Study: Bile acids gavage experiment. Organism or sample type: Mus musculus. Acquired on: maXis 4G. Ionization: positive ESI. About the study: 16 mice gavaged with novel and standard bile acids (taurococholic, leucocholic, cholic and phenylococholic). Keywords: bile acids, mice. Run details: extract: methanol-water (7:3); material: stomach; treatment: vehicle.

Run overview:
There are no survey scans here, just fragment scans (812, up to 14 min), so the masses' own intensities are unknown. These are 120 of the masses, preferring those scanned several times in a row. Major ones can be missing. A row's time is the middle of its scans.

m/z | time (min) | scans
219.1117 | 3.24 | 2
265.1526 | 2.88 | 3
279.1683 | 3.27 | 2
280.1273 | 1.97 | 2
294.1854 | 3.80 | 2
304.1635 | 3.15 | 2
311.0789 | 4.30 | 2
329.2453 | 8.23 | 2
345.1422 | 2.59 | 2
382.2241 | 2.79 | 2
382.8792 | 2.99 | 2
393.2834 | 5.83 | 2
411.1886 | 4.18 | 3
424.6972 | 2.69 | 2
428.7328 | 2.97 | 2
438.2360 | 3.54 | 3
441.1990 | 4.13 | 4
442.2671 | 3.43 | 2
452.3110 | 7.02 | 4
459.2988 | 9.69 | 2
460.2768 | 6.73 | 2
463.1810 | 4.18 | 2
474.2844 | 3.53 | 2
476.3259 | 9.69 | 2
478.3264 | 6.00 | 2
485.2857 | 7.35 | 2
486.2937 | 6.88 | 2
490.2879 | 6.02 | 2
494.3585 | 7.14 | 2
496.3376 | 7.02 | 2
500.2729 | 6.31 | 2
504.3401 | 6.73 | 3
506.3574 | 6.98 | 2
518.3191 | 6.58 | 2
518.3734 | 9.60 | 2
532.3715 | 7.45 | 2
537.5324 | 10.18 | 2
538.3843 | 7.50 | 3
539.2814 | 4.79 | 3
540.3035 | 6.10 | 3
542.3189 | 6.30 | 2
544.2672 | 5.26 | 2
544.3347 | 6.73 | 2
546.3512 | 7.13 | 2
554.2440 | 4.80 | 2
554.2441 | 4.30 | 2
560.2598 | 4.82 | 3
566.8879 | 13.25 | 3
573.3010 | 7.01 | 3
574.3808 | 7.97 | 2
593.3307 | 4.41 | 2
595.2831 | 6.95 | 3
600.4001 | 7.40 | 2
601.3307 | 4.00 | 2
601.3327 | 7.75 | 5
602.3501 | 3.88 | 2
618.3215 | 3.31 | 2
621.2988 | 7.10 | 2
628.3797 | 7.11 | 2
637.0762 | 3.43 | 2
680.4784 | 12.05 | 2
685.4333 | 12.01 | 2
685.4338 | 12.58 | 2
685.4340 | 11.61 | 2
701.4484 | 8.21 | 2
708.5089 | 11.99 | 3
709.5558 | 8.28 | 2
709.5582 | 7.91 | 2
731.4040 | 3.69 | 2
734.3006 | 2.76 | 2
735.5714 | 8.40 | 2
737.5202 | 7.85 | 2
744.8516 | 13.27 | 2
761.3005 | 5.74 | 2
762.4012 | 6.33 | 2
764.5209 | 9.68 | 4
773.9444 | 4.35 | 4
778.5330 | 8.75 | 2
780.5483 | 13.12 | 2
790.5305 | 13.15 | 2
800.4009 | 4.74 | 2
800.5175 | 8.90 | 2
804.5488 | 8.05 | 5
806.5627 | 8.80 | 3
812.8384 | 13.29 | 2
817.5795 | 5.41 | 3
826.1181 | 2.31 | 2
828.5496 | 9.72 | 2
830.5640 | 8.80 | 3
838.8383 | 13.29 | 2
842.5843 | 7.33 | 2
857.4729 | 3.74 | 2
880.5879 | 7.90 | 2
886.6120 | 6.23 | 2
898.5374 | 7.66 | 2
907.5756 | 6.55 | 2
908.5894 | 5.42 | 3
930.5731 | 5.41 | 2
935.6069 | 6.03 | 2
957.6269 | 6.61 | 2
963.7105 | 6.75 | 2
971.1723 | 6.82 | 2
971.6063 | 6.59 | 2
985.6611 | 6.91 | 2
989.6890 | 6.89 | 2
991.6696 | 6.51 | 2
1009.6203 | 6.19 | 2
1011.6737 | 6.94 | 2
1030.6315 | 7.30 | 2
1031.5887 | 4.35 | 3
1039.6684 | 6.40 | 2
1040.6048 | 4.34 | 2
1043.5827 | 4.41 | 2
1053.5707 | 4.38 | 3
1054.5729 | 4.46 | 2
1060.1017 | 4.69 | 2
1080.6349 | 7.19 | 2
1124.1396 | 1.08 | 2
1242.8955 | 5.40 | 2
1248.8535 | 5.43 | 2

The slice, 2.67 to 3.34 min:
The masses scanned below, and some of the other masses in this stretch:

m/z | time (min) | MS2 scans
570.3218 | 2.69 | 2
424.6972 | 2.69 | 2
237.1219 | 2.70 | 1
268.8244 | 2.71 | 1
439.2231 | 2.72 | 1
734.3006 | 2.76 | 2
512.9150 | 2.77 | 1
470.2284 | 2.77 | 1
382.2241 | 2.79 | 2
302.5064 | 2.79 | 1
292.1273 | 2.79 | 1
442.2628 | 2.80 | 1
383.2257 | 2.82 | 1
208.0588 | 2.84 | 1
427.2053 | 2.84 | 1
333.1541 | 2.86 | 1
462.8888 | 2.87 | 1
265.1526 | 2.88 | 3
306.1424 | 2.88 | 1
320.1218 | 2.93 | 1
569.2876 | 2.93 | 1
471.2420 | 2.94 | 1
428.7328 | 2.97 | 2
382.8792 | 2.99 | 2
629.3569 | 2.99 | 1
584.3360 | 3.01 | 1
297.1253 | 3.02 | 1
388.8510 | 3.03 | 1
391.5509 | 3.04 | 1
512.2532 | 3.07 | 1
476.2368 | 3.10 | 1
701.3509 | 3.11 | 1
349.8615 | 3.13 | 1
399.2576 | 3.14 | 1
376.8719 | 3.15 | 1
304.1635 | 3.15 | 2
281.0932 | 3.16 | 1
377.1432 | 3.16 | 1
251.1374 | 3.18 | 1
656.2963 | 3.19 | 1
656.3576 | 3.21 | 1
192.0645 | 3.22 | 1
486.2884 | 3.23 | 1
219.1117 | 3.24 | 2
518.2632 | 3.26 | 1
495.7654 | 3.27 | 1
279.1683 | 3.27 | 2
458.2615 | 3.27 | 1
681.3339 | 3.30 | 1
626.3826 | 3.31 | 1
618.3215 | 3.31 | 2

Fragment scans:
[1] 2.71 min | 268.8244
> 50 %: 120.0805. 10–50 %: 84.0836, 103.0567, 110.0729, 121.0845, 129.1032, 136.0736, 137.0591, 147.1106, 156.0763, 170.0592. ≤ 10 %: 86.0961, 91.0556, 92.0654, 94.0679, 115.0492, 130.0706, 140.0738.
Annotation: No confident match or formula.

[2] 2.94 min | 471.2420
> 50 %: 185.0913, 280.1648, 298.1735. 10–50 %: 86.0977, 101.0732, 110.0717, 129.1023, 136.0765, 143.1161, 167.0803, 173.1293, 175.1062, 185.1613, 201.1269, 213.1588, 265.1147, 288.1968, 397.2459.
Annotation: Precursor loses C2H2O3 to 397.2459. Low-mass fragments fit 136.0765 C8H10NO+, 129.1023 C6H13N2O+, 110.0717 C5H8N3+. Often a marker: 136.0765 (tyrosine immonium), 110.0717 (histidine immonium); isomers are possible.

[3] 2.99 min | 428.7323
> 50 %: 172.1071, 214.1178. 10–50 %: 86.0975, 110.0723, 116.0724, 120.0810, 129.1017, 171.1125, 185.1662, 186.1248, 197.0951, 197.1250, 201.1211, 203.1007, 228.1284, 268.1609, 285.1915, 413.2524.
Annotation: Low-mass fragments fit 120.0810 C8H10N+. Often a marker: 120.0810 (phenylalanine immonium); isomers are possible.

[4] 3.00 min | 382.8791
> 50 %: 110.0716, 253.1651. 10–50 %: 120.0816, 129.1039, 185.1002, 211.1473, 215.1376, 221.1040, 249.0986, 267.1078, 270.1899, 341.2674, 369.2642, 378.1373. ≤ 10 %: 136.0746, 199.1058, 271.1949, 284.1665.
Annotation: Low-mass fragments fit 120.0816 C8H10N+, 110.0716 C5H8N3+. Often a marker: 120.0816 (phenylalanine immonium), 110.0716 (histidine immonium); isomers are possible.

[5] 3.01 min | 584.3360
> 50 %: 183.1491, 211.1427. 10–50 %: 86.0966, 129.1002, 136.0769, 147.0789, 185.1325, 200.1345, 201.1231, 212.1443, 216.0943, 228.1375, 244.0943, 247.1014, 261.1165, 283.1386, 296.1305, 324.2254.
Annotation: C26H46N7O8+; most likely C26H45N7O8 as [M+H]+. No structure assigned. Confidence 0.89. Class: Polypeptides. A better scan would help confirm this.

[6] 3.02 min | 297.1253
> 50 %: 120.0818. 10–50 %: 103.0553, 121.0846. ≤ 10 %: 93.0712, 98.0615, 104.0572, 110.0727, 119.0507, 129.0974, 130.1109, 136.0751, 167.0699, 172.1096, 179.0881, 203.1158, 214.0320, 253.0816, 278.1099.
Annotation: C14H21N2O3S+; most likely C14H20N2O3S as [M+H]+. No structure assigned. A better scan would help confirm this. Confidence 0.90.

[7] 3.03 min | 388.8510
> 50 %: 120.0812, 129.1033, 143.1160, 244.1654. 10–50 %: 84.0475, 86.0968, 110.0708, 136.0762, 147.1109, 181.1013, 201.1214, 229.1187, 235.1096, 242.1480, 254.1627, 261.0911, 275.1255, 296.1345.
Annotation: Low-mass fragments fit 136.0762 C8H10NO+, 120.0812 C8H10N+, 110.0708 C5H8N3+, 86.0968 C5H12N+. Often a marker: 136.0762 (tyrosine immonium), 120.0812 (phenylalanine immonium), 110.0708 (histidine immonium); isomers are possible.

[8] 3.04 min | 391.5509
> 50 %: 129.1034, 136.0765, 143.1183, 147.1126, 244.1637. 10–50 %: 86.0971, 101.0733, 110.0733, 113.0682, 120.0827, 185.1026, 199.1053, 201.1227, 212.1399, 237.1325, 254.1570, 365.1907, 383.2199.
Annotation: Low-mass fragments fit 147.1126 C6H15N2O2+, 143.1183 C7H15N2O+, 136.0765 C8H10NO+, 86.0971 C5H12N+. Often a marker: 136.0765 (tyrosine immonium), 86.0971 (leucine or isoleucine immonium); isomers are possible.

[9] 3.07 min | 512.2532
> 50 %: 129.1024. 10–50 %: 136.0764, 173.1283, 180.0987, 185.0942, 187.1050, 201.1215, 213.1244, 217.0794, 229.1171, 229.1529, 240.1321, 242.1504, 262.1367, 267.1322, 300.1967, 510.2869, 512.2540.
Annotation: Low-mass fragments fit 136.0764 C8H10NO+, 129.1024 C6H13N2O+. Often a marker: 136.0764 (tyrosine immonium); isomers are possible.

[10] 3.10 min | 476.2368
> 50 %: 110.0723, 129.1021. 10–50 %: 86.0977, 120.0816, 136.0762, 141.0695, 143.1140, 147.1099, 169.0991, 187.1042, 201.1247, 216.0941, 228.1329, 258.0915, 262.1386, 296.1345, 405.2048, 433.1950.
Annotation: Low-mass fragments fit 141.0695 C11H9+, 136.0762 C8H10NO+, 120.0816 C8H10N+. Often a marker: 136.0762 (tyrosine immonium), 120.0816 (phenylalanine immonium); isomers are possible.

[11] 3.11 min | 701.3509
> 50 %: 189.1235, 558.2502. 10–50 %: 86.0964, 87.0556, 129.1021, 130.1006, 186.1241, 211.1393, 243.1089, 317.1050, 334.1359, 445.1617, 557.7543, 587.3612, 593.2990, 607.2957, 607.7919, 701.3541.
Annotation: Low-mass fragments fit 87.0556 C3H7N2O+, 86.0964 C5H12N+. Often a marker: 86.0964 (leucine or isoleucine immonium); isomers are possible. Candidate ion formulas, none certain: C37H51F2N4O5S+, score 0.18.

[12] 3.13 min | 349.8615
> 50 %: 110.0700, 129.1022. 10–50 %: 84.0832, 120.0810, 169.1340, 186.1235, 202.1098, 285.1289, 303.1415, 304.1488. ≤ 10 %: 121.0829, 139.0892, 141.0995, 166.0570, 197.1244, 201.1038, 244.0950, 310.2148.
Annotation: Low-mass fragments fit 120.0810 C8H10N+. Often a marker: 120.0810 (phenylalanine immonium); isomers are possible.

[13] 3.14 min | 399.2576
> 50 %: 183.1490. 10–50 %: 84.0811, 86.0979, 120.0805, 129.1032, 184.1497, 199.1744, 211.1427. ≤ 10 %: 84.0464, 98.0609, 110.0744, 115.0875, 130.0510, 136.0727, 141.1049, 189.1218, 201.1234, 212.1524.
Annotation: Ion formula probably C19H35N4O5+. Confidence 0.54.

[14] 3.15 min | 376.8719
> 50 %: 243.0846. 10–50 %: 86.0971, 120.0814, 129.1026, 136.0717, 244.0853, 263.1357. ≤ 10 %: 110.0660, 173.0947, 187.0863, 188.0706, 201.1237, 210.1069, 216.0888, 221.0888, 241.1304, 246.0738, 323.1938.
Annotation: Low-mass fragments fit 129.1026 C6H13N2O+, 120.0814 C8H10N+, 86.0971 C5H12N+. Often a marker: 120.0814 (phenylalanine immonium); isomers are possible.

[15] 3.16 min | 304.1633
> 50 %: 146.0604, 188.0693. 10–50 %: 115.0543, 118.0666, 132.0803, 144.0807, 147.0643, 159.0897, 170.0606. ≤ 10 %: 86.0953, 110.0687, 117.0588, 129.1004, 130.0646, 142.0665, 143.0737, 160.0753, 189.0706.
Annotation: Fragment formulas: 146.0604 C9H8NO+, 132.0803 C9H10N+. [M+H]+ of C16H21N3O3; a weak lead is Val-trp, CC(C)C(N)C(=O)NC(Cc1c[nH]c2ccccc12)C(=O)O or something close to it. Confidence 0.60. Class: Carboxylic acids and derivatives.

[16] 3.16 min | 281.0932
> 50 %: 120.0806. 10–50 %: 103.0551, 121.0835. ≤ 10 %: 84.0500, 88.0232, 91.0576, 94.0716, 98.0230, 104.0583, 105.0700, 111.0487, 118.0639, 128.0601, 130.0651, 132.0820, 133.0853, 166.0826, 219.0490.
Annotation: Low-mass fragments fit 103.0551 C8H7+. Candidate ion formulas, none certain: C13H17N2O3S+, score 0.08.

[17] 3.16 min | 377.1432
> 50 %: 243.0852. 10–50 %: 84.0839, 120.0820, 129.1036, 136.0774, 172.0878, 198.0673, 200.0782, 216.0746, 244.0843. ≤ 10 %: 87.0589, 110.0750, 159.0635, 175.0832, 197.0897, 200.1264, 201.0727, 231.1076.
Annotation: Fragments: 198.0673 C11H8N3O+, 175.0832 C5H11N4O3+, 172.0878 C10H10N3+, 120.0820 C8H10N+. [M+H]+ of C17H20N4O6; best candidate, uncertain: Riboflavin, Cc1cc2nc3c(=O)[nH]c(=O)nc-3n(CC(O)C(O)C(O)CO)c2cc1C. Confidence 0.58. Class: Pteridines and derivatives.
Candidates for C17H20N4O6 [M+H]+, with the chance of each: Riboflavin, Cc1cc2nc3c(=O)[nH]c(=O)nc-3n(CC(O)C(O)C(O)CO)c2cc1C 0.58; Cc1ccc2c(nc3c(=O)[nH]c(=O)nc-3n2CC(O)C(O)C(O)CO)c1C 0.08; something else 0.34

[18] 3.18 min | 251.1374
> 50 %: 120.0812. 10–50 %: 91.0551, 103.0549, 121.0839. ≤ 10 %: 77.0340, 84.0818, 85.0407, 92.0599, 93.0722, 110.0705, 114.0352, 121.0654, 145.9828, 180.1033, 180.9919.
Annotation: [M+H]+ of C13H18N2O3; a weak lead is 2-[[(2S)-2-aminobutanoyl]amino]-3-phenylpropanoic acid, CCC(N)C(=O)NC(Cc1ccccc1)C(=O)O or something close to it. Confidence 0.51.

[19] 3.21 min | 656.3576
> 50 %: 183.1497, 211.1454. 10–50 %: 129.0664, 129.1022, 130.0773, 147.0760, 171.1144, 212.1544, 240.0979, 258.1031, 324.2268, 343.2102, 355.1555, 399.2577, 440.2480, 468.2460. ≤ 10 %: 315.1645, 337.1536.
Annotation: Ion formula probably C29H50N7O10+. Confidence 0.54.

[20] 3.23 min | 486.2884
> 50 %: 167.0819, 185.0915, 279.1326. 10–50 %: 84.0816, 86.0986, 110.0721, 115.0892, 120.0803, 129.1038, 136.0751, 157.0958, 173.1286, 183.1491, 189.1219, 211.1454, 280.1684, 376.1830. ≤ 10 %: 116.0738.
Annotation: C22H40N5O7+; most likely C22H39N5O7 as [M+H]+. No structure assigned. A better scan would help confirm this. Confidence 0.79.

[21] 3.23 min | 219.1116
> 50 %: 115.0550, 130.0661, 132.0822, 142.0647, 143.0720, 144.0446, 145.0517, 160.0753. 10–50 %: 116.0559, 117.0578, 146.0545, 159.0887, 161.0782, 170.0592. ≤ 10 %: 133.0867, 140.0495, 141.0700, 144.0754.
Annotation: C12H15N2O2+; most likely C12H14N2O2 as [M+H]+. No structure assigned. Confidence 0.89.

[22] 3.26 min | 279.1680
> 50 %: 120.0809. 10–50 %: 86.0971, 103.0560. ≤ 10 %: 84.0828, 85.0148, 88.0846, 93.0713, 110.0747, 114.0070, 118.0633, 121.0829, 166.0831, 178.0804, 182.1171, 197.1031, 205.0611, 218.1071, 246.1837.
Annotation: [M+H]+ of C15H22N2O3; probably H-Leu-Phe-OH, CC(C)CC(N)C(=O)NC(Cc1ccccc1)C(=O)O or a near isomer. Confidence 0.71. Class: Carboxylic acids and derivatives.
Candidates for C15H22N2O3 [M+H]+, with the chance of each: H-Leu-Phe-OH, CC(C)CC(N)C(=O)NC(Cc1ccccc1)C(=O)O 0.17; H-Ile-Phe, CCC(C)C(N)C(=O)NC(Cc1ccccc1)C(=O)O 0.10; something else 0.73

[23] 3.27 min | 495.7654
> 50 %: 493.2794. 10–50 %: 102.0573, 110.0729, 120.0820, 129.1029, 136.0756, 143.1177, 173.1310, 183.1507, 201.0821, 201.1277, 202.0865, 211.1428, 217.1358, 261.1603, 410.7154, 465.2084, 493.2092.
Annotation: Low-mass fragments fit 129.1029 C6H13N2O+.

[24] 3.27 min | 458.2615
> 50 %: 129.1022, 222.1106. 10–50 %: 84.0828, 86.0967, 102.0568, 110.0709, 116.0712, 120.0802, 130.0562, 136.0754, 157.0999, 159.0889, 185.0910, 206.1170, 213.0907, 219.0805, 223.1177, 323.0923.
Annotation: C25H36N3O5+; most likely C25H35N3O5 as [M+H]+. No structure assigned. Confidence 0.82. Class: Phenols. A better scan would help confirm this.
Candidates for C25H35N3O5 [M+H]+, with the chance of each: O=C(CCc1ccc(O)c(O)c1)NCCCCNCCCNC(=O)CCc1cccc(O)c1 (in silico) 0.13; O=C(CCc1ccc(O)c(O)c1)NCCCCNCCCNC(=O)CCc1ccc(O)cc1 (in silico) 0.03; something else 0.84

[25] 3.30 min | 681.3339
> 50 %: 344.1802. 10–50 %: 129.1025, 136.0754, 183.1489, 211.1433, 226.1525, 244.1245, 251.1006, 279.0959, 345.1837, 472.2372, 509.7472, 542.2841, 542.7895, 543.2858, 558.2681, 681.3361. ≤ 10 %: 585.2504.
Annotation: Low-mass fragments fit 129.1025 C6H13N2O+.

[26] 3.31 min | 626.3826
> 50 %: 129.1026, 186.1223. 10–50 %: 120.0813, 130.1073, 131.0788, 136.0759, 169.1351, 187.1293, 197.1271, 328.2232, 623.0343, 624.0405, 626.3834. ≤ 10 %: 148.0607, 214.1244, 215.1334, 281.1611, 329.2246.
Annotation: C29H52N7O8+; most likely C29H51N7O8 as [M+H]+. No structure assigned. Confidence 0.81.

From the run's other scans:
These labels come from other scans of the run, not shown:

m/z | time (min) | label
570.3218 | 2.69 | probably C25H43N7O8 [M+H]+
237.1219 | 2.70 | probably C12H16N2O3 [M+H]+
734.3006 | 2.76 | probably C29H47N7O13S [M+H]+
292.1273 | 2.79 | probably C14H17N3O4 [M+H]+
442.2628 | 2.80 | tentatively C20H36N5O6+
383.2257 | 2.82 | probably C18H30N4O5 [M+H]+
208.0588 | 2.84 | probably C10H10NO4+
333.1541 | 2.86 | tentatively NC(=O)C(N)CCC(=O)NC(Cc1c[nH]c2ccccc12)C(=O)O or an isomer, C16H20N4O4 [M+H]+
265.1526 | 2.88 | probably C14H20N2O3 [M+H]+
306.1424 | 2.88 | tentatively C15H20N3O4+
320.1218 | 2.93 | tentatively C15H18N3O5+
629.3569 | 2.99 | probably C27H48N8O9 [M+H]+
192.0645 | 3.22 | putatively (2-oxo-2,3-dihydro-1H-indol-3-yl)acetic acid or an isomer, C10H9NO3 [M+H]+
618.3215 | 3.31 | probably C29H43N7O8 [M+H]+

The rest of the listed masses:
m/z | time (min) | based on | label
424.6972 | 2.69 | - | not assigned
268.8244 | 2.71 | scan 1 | not assigned
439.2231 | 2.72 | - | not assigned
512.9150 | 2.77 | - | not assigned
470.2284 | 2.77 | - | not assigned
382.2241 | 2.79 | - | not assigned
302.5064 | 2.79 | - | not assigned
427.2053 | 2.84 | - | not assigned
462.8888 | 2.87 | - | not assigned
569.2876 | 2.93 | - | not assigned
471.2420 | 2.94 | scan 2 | not assigned
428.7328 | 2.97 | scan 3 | not assigned
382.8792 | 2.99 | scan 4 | not assigned
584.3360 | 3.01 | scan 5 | probably C26H45N7O8 [M+H]+
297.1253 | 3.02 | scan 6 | probably C14H20N2O3S [M+H]+
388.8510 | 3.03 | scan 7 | not assigned
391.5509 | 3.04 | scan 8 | not assigned
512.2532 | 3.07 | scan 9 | not assigned
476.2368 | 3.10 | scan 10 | not assigned
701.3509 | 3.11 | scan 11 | not assigned
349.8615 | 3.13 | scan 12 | not assigned
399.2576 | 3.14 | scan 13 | tentatively C19H35N4O5+
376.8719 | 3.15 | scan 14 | not assigned
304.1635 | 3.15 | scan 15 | tentatively Val-trp or an isomer, C16H21N3O3 [M+H]+
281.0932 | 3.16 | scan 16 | not assigned
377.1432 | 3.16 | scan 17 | tentatively Riboflavin, C17H20N4O6 [M+H]+
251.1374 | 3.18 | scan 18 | tentatively 2-[[(2S)-2-aminobutanoyl]amino]-3-phenylpropanoic acid or an isomer, C13H18N2O3 [M+H]+
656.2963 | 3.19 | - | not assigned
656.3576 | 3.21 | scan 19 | tentatively C29H50N7O10+
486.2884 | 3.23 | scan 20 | probably C22H39N5O7 [M+H]+
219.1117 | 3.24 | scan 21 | probably C12H14N2O2 [M+H]+
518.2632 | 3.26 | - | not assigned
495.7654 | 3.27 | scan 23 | not assigned
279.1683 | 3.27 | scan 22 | likely H-Leu-Phe-OH or an isomer, C15H22N2O3 [M+H]+
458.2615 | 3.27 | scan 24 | probably C25H35N3O5 [M+H]+
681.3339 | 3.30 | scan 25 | not assigned
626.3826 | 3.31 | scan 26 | probably C29H51N7O8 [M+H]+